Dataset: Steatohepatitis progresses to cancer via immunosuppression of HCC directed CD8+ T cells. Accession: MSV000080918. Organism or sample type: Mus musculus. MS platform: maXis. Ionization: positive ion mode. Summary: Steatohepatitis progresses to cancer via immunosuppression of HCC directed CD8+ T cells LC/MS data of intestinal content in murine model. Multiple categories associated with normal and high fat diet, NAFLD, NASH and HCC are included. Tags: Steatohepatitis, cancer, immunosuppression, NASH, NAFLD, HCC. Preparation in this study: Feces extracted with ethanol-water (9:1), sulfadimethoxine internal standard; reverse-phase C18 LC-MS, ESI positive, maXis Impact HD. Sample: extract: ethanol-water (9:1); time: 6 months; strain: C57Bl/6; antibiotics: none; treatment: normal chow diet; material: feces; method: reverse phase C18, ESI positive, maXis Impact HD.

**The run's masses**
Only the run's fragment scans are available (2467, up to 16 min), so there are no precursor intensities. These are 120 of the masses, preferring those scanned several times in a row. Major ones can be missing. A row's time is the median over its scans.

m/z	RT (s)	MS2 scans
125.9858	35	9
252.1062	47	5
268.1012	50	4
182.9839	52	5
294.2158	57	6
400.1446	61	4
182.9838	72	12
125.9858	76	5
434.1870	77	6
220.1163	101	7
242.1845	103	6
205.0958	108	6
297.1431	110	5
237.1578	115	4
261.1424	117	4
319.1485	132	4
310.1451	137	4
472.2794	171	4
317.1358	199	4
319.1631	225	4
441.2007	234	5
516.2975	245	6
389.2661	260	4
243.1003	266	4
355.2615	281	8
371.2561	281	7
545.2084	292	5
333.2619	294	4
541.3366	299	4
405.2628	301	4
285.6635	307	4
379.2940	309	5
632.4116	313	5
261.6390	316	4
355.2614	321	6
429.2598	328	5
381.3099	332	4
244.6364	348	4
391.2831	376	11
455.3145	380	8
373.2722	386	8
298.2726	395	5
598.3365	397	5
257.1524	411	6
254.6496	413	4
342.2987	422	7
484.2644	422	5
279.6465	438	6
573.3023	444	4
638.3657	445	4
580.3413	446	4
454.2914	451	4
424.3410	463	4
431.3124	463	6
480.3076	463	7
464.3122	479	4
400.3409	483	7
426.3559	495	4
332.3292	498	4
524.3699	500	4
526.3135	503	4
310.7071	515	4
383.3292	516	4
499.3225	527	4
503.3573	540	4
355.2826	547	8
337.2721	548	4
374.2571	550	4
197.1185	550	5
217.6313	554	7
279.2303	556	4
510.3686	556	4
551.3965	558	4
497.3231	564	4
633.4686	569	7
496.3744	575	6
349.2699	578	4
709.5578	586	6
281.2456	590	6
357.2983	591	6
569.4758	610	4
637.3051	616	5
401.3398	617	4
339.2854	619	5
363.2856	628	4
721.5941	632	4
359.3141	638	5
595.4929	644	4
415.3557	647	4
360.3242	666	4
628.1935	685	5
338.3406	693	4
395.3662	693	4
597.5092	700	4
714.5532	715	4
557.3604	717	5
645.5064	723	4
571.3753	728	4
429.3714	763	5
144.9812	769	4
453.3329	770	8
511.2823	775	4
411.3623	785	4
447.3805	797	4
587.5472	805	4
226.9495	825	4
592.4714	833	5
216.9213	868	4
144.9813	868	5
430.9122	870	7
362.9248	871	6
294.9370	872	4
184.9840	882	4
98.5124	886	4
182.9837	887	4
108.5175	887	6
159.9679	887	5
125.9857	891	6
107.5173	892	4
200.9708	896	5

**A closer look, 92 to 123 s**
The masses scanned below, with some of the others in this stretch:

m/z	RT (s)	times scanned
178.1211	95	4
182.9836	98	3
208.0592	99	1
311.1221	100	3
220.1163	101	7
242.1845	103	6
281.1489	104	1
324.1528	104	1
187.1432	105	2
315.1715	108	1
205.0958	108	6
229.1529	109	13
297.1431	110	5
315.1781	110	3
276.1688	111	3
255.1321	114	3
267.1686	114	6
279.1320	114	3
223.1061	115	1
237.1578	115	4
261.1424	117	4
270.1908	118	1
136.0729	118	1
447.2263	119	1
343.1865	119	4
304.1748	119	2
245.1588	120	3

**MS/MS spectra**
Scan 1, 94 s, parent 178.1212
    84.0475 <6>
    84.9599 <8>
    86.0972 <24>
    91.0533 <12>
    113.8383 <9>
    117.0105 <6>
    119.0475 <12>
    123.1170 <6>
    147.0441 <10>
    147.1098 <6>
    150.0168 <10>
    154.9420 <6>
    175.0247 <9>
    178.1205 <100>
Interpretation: Tentative composition C11H16NO+.

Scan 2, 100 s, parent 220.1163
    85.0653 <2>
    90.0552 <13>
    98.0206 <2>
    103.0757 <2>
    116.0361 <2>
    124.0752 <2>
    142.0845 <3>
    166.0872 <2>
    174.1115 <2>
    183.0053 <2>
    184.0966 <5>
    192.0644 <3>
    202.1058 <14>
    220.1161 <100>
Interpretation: [M+H]+ of C9H17NO5. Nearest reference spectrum pantothenic acid, CC(C)(CO)C(O)C(=O)NCCC(=O)O; the fit is partial, so an isomer is as likely.
Assigned peaks: 220.1161: C9H18NO5+ precursor; 202.1058: C9H16NO4+; 184.0966: C9H14NO3+; 174.1115: C8H16NO3+; 166.0872: C9H12NO2+; 142.0845: C7H12NO2+; 124.0752: C7H10NO+; 103.0757: C5H11O2+; 90.0552: C3H8NO2+; 85.0653: C5H9O+

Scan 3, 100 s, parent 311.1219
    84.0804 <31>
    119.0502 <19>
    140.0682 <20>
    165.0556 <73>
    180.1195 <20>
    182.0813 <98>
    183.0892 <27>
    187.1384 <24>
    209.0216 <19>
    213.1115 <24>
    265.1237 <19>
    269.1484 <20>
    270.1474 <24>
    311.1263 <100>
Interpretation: Losses from the precursor: C5H7NO3 to 182.0813. By mass alone: 84.0804 C5H10N+.

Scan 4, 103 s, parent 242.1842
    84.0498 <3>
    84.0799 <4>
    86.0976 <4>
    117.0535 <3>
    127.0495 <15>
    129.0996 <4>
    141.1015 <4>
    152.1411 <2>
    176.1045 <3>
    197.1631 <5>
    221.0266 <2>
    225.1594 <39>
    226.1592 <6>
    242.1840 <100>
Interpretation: Tentative composition C12H24N3O2+. This scan alone may not settle the call.
Assigned peaks: 242.1840: C12H24N3O2+ precursor; 225.1594: C12H21N2O2+; 197.1631: C11H21N2O+; 152.1411: C10H18N+; 141.1015: C7H13N2O+; 127.0495: C5H7N2O2+; 86.0976: C5H12N+; 84.0799: C5H10N+
Candidates for C12H25N3O3 [M+H-H2O]+, with the chance of each: H-Lys-Leu-OH, CC(C)CC(NC(=O)C(N)CCCCN)C(=O)O (0.17); not listed (0.83)

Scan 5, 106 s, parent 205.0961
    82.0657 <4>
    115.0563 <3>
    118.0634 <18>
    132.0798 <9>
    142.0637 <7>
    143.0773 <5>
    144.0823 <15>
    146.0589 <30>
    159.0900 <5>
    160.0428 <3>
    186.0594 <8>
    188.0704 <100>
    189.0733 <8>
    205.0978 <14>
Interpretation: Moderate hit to Tryptophan, NC(Cc1c[nH]c2ccccc12)C(=O)O; C11H12N2O2 as [M+H]+. The formula is firmer than the structure. The isomer O=C(O)CNCc1c[nH]c2ccccc12 fits about as well.
Assigned peaks: 205.0978: C11H13N2O2+ precursor; 188.0704: C11H10NO2+; 159.0900: C10H11N2+; 146.0589: C9H8NO+; 142.0637: C10H8N+; 132.0798: C9H10N+; 118.0634: C8H8N+

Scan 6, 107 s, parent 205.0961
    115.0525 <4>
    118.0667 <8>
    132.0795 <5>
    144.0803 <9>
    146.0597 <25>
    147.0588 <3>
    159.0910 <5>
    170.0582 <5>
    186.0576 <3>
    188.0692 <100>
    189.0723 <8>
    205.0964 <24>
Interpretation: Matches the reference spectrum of Tryptophan. Formula C11H12N2O2, ion [M+H]+, structure NC(Cc1c[nH]c2ccccc12)C(=O)O. Alternative with the same formula: O=C(O)CNCc1c[nH]c2ccccc12.
Assigned peaks: 205.0964: C11H13N2O2+ precursor; 188.0692: C11H10NO2+; 170.0582: C11H8NO+; 159.0910: C10H11N2+; 146.0597: C9H8NO+; 144.0803: C10H10N+; 132.0795: C9H10N+; 115.0525: C9H7+

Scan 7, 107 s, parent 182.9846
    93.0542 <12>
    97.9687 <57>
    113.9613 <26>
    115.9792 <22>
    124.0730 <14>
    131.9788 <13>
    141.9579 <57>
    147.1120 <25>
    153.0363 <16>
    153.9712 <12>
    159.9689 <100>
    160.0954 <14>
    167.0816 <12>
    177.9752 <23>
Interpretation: Likely inorganic or metal-containing ion. This scan alone may not settle the call.

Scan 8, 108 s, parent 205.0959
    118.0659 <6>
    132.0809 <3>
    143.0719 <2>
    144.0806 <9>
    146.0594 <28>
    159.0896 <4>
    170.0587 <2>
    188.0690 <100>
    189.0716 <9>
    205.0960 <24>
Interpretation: Level 2: Tryptophan | C11H12N2O2 | [M+H]+ | NC(Cc1c[nH]c2ccccc12)C(=O)O Alternative with the same formula: O=C(O)CNCc1c[nH]c2ccccc12.
Assigned peaks: 205.0960: C11H13N2O2+ precursor; 188.0690: C11H10NO2+; 170.0587: C11H8NO+; 159.0896: C10H11N2+; 146.0594: C9H8NO+; 144.0806: C10H10N+; 132.0809: C9H10N+; 118.0659: C8H8N+

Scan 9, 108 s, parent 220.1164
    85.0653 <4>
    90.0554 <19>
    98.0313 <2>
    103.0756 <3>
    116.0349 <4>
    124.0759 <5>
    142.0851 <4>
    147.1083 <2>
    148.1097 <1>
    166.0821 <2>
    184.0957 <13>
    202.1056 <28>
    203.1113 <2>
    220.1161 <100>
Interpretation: Formula C9H17NO5, ion [M+H]+. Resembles pantothenic acid (CC(C)(CO)C(O)C(=O)NCCC(=O)O) but not peak for peak; possibly an isomer.
Assigned peaks: 220.1161: C9H18NO5+ precursor; 202.1056: C9H16NO4+; 184.0957: C9H14NO3+; 142.0851: C7H12NO2+; 124.0759: C7H10NO+; 116.0349: C4H6NO3+; 103.0756: C5H11O2+; 90.0554: C3H8NO2+; 85.0653: C5H9O+

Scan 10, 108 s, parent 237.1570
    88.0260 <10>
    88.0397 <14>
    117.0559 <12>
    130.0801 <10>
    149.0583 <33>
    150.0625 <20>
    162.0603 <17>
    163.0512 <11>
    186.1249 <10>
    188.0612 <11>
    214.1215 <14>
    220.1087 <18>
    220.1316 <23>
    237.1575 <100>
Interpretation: Composition C13H21N2O2+; not identified further. This scan alone may not settle the call.

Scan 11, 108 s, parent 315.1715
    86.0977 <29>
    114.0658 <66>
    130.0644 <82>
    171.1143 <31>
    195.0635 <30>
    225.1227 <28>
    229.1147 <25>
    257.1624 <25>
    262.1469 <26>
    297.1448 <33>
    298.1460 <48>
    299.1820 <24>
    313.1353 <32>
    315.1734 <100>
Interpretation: Losses from the precursor: NH3 to 298.1460. Candidate ion formulas, none certain: C15H27N2O3S+ 0.55. Under C15H27N2O3S+: assigned ions: 298.1460 C15H24NO3S+, 262.1469 C12H24NO3S+, 225.1227 C11H17N2O3+, 171.1143 C13H15+, 130.0644 C9H8N+, 86.0977 C5H12N+.

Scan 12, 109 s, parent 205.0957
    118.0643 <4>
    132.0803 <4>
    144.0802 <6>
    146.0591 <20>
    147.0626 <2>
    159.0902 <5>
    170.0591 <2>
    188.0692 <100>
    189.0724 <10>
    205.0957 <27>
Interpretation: [M+H]+ of Tryptophan (C11H12N2O2); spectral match. NC(Cc1c[nH]c2ccccc12)C(=O)O The spectrum does not separate it from O=C(O)CNCc1c[nH]c2ccccc12.
Assigned peaks: 205.0957: C11H13N2O2+ precursor; 188.0692: C11H10NO2+; 170.0591: C11H8NO+; 159.0902: C10H11N2+; 146.0591: C9H8NO+; 144.0802: C10H10N+; 132.0803: C9H10N+; 118.0643: C8H8N+

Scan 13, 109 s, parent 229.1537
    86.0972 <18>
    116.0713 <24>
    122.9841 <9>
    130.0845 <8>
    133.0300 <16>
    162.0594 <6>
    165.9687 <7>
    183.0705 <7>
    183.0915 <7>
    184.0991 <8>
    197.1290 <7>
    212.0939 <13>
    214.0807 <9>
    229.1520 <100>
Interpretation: Composition C11H21N2O3+; not identified further. This scan alone may not settle the call.

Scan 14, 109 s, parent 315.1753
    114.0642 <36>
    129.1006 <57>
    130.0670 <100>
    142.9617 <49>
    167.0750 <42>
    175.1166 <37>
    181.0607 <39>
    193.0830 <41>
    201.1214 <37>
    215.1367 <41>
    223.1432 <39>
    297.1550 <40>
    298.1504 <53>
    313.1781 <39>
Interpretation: Losses from the precursor: NH3 to 298.1504.

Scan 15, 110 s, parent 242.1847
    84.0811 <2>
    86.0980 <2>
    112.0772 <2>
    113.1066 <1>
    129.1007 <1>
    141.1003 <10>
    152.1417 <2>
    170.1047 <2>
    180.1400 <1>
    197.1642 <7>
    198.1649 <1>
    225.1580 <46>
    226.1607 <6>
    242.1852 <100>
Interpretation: Likely formula C12H23N3O2 ([M+H]+, ion C12H24N3O2+).
Assigned peaks: 242.1852: C12H24N3O2+ precursor; 225.1580: C12H21N2O2+; 197.1642: C11H21N2O+; 141.1003: C7H13N2O+; 84.0811: C5H10N+
Candidates for C12H23N3O2 [M+H]+, with the chance of each: 3-(4-aminobutyl)-6-(2-methylpropyl)piperazine-2,5-dione, CC(C)CC1NC(=O)C(CCCCN)NC1=O (0.40); 3-(4-aminobutyl)-6-[(2S)-butan-2-yl]piperazine-2,5-dione, CCC(C)C1NC(=O)C(CCCCN)NC1=O (in silico) (0.10); not listed (0.50)

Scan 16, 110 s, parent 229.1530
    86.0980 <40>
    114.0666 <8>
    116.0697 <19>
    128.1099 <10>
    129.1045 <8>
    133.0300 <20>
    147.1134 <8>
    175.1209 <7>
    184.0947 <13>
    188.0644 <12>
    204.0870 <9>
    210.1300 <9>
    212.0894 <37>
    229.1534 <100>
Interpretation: Composition C11H21N2O3+; not identified further. This scan alone may not settle the call.

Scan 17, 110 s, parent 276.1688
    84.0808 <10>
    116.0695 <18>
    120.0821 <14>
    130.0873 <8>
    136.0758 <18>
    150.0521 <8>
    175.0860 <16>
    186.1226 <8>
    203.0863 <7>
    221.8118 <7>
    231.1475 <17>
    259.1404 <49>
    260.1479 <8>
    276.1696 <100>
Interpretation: Tentative composition C15H22N3O2+.
Assigned peaks: 276.1696: C15H22N3O2+ precursor; 259.1404: C15H19N2O2+; 231.1475: C14H19N2O+; 186.1226: C8H16N3O2+; 175.0860: C10H11N2O+; 136.0758: C8H10NO+; 130.0873: C6H12NO2+; 116.0695: C5H10NO2+; 84.0808: C5H10N+

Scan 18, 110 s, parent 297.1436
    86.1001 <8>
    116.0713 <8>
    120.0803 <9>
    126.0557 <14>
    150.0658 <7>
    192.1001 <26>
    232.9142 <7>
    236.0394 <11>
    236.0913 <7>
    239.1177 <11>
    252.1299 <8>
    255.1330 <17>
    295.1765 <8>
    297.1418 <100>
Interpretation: Tentative composition C14H21N2O5+. This scan alone may not settle the call.

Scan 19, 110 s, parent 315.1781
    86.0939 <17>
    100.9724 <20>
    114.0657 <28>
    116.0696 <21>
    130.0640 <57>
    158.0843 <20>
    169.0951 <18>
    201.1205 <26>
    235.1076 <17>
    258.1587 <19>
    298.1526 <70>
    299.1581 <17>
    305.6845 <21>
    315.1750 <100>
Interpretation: Losses from the precursor: NH3 to 298.1526. Candidate ion formulas, none certain: C17H23N4O2+ 0.65. If right, neutral C17H22N4O2, [M+H]+. Under C17H23N4O2+: fragment formulas: 298.1526 C17H20N3O2+, 258.1587 C15H20N3O+, 169.0951 C8H13N2O2+, 130.0640 C9H8N+, 116.0696 C5H10NO2+, 114.0657 C4H8N3O+.

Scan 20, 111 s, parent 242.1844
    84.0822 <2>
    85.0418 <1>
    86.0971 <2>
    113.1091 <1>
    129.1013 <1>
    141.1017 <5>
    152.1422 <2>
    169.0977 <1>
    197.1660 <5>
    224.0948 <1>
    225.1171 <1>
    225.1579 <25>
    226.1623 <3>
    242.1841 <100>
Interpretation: Likely formula C12H23N3O2 ([M+H]+, ion C12H24N3O2+).
Assigned peaks: 242.1841: C12H24N3O2+ precursor; 225.1579: C12H21N2O2+; 197.1660: C11H21N2O+; 152.1422: C10H18N+; 141.1017: C7H13N2O+; 86.0971: C5H12N+; 84.0822: C5H10N+
Candidates for C12H23N3O2 [M+H]+, with the chance of each: 3-(4-aminobutyl)-6-(2-methylpropyl)piperazine-2,5-dione, CC(C)CC1NC(=O)C(CCCCN)NC1=O (0.40); 3-(4-aminobutyl)-6-[(2S)-butan-2-yl]piperazine-2,5-dione, CCC(C)C1NC(=O)C(CCCCN)NC1=O (in silico) (0.10); not listed (0.50)

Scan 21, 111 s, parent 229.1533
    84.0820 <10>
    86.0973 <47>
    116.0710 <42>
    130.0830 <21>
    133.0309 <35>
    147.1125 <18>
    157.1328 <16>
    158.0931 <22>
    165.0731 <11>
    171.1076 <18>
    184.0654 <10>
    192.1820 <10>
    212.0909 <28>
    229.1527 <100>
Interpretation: Likely formula C11H20N2O3 ([M+H]+, ion C11H21N2O3+). This scan alone may not settle the call.
Assigned peaks: 229.1527: C11H21N2O3+ precursor; 157.1328: C8H17N2O+; 147.1125: C6H15N2O2+; 116.0710: C5H10NO2+; 86.0973: C5H12N+; 84.0820: C5H10N+

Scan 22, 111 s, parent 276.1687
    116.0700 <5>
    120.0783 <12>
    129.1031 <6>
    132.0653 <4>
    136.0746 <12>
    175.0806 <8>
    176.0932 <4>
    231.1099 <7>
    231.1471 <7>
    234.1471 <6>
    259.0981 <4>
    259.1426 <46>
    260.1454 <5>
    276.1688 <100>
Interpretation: Composition C15H22N3O2+; not identified further. This scan alone may not settle the call.
Assigned peaks: 276.1688: C15H22N3O2+ precursor; 259.1426: C15H19N2O2+; 234.1471: C14H20NO2+; 231.1471: C14H19N2O+; 231.1099: C13H15N2O2+; 136.0746: C8H10NO+; 129.1031: C6H13N2O+; 120.0783: C8H10N+; 116.0700: C5H10NO2+
Candidates for C15H21N3O2 [M+H]+, with the chance of each: 3-(4-aminobutyl)-6-benzylpiperazine-2,5-dione, NCCCCC1NC(=O)C(Cc2ccccc2)NC1=O (0.18); CC(C)C1(C)N=C(C(N)Cc2ccc(O)cc2)NC1=O (0.05); not listed (0.77)

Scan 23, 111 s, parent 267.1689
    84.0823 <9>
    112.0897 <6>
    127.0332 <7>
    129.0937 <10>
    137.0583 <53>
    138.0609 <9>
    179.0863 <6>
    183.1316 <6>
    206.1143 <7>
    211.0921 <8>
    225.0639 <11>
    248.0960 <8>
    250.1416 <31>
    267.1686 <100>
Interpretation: Tentative composition C14H23N2O3+.

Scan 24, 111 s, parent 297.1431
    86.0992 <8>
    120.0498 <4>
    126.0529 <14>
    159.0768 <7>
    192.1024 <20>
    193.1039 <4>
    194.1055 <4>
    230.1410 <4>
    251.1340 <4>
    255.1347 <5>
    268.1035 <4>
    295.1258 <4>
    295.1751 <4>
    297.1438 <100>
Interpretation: Composition C14H21N2O5+; not identified further. This scan alone may not settle the call.

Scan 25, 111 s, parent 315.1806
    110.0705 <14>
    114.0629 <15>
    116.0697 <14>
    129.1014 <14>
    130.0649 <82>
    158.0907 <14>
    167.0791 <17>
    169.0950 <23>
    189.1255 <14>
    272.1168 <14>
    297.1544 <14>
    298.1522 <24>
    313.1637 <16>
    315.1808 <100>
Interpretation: Losses from the precursor: NH3 to 298.1522. Candidate ion formulas, none certain: C17H23N4O2+ 0.90. If right, neutral C17H22N4O2, [M+H]+. Under C17H23N4O2+: peaks explained: 298.1522 C17H20N3O2+, 189.1255 C13H17O+, 169.0950 C8H13N2O2+, 167.0791 C8H11N2O2+, 158.0907 C6H12N3O2+, 130.0649 C9H8N+, 129.1014 C6H13N2O+, 116.0697 C5H10NO2+, 110.0705 C5H8N3+.

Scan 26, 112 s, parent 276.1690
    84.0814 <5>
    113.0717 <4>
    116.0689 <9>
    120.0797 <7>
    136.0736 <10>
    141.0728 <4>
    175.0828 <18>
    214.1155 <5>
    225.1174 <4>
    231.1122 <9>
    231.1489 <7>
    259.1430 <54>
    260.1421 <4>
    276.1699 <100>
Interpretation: Tentative composition C15H22N3O2+.
Assigned peaks: 276.1699: C15H22N3O2+ precursor; 259.1430: C15H19N2O2+; 231.1489: C14H19N2O+; 231.1122: C13H15N2O2+; 136.0736: C8H10NO+; 120.0797: C8H10N+; 116.0689: C5H10NO2+; 113.0717: C5H9N2O+; 84.0814: C5H10N+

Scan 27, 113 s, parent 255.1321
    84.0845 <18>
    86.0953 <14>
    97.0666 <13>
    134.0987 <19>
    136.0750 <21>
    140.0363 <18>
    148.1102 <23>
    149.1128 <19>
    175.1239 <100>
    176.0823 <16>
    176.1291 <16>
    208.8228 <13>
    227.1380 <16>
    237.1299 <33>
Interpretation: [M+H]+ of C12H18N2O4; a weak lead is pyrraline, NC(CCCCn1c(C=O)ccc1CO)C(=O)O or something close to it.
Assigned peaks: 227.1380: C11H19N2O3+; 175.1239: C11H15N2+; 148.1102: C10H14N+; 136.0750: C8H10NO+; 86.0953: C5H12N+
Candidates for C12H18N2O4 [M+H]+, with the chance of each: pyrraline, NC(CCCCn1c(C=O)ccc1CO)C(=O)O (0.43); not listed (0.57)

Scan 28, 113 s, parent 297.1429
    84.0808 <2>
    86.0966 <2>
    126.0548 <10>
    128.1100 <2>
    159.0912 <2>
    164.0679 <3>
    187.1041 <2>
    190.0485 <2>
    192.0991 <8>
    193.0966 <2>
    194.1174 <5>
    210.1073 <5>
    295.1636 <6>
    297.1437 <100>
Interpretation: Likely formula C14H20N2O5 ([M+H]+, ion C14H21N2O5+). This scan alone may not settle the call.
Assigned peaks: 297.1437: C14H21N2O5+ precursor; 194.1174: C11H16NO2+; 193.0966: C10H13N2O2+; 192.0991: C11H14NO2+; 164.0679: C9H10NO2+; 159.0912: C10H11N2+; 126.0548: C6H8NO2+; 86.0966: C5H12N+; 84.0808: C5H10N+
Candidates for C14H20N2O5 [M+H]+, with the chance of each: CC(=O)NC(CCCCn1cc(O)c(=O)cc1C)C(=O)O (in silico) (0.05); CC(=O)NC(CCCCn1ccc(=O)c(O)c1C)C(=O)O (in silico) (0.04); CC(=O)NC(CCCCNCC(=O)c1ccco1)C(=O)O (in silico) (0.03); not listed (0.88)

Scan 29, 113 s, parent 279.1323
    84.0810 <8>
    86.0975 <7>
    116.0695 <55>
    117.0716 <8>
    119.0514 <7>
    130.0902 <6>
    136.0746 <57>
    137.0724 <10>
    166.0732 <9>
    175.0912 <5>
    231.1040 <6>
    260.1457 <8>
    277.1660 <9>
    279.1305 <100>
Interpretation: [M+H]+ of C14H18N2O4; a weak lead is tyrosyl-proline, NC(Cc1ccc(O)cc1)C(=O)N1CCCC1C(=O)O or something close to it. Class: Carboxylic acids and derivatives.
Assigned peaks: 279.1305: C14H19N2O4+ precursor; 136.0746: C8H10NO+; 116.0695: C5H10NO2+; 86.0975: C5H12N+; 84.0810: C5H10N+
Candidates for C14H18N2O4 [M+H]+, with the chance of each: tyrosyl-proline, NC(Cc1ccc(O)cc1)C(=O)N1CCCC1C(=O)O (0.22); not listed (0.78)

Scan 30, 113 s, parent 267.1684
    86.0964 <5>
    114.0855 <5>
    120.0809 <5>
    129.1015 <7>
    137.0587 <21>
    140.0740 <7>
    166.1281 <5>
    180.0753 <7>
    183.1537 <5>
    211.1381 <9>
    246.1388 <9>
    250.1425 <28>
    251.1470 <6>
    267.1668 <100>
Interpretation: Tentative composition C14H23N2O3+.

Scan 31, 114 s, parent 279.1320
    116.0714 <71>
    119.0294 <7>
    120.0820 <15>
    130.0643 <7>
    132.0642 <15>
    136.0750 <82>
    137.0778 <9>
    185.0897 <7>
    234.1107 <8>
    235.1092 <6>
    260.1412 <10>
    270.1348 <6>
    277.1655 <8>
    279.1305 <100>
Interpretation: Level 3: C14H18N2O4 | [M+H]+ | tyrosyl-proline or isomer | NC(Cc1ccc(O)cc1)C(=O)N1CCCC1C(=O)O.
Assigned peaks: 279.1305: C14H19N2O4+ precursor; 234.1107: C13H16NO3+; 136.0750: C8H10NO+; 132.0642: C5H10NO3+; 130.0643: C9H8N+; 120.0820: C8H10N+; 116.0714: C5H10NO2+

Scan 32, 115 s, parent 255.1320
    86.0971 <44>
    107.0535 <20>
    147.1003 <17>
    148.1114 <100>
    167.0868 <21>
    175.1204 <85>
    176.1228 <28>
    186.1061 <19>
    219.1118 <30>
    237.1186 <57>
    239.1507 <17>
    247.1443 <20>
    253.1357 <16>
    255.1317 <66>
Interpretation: [M+H]+ of C12H18N2O4; probably pyrraline, NC(CCCCn1c(C=O)ccc1CO)C(=O)O or a near isomer.

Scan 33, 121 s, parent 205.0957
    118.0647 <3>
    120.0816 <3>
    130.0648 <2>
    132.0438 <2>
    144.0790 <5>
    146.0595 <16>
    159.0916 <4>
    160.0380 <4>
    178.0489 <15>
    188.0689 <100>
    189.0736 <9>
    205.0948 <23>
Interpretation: Putatively Tryptophan (C11H12N2O2, [M+H]+): NC(Cc1c[nH]c2ccccc12)C(=O)O Alternative with the same formula: O=C(O)CNCc1c[nH]c2ccccc12.
Assigned peaks: 205.0948: C11H13N2O2+ precursor; 188.0689: C11H10NO2+; 159.0916: C10H11N2+; 146.0595: C9H8NO+; 144.0790: C10H10N+; 118.0647: C8H8N+

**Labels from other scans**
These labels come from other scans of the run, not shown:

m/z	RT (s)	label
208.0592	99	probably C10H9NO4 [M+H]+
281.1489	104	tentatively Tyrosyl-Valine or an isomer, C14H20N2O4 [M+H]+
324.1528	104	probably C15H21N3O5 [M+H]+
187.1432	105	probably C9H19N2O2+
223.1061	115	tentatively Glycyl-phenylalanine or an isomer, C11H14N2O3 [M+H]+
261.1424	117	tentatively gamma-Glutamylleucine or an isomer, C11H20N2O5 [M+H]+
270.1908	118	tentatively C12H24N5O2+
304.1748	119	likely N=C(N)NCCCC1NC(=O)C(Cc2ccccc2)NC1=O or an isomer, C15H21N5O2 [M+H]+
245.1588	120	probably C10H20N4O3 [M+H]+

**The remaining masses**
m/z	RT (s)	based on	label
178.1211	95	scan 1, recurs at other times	tentatively C11H16NO+ (perhaps background, or a peak's tail)
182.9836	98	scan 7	probably an inorganic or metal-containing ion
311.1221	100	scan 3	unknown
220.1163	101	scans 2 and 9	tentatively pantothenic acid or an isomer, C9H17NO5 [M+H]+
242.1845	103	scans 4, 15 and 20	probably C12H23N3O2 [M+H]+
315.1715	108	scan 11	unknown
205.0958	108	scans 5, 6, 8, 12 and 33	putatively Tryptophan or an isomer, C11H12N2O2 [M+H]+
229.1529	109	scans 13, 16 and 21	probably C11H20N2O3 [M+H]+
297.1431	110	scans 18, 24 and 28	probably C14H20N2O5 [M+H]+
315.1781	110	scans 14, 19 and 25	unknown
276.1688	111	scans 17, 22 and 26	tentatively C15H22N3O2+
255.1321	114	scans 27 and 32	likely pyrraline or an isomer, C12H18N2O4 [M+H]+
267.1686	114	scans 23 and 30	tentatively C14H23N2O3+
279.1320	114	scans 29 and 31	tentatively tyrosyl-proline or an isomer, C14H18N2O4 [M+H]+
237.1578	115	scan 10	probably C13H21N2O2+
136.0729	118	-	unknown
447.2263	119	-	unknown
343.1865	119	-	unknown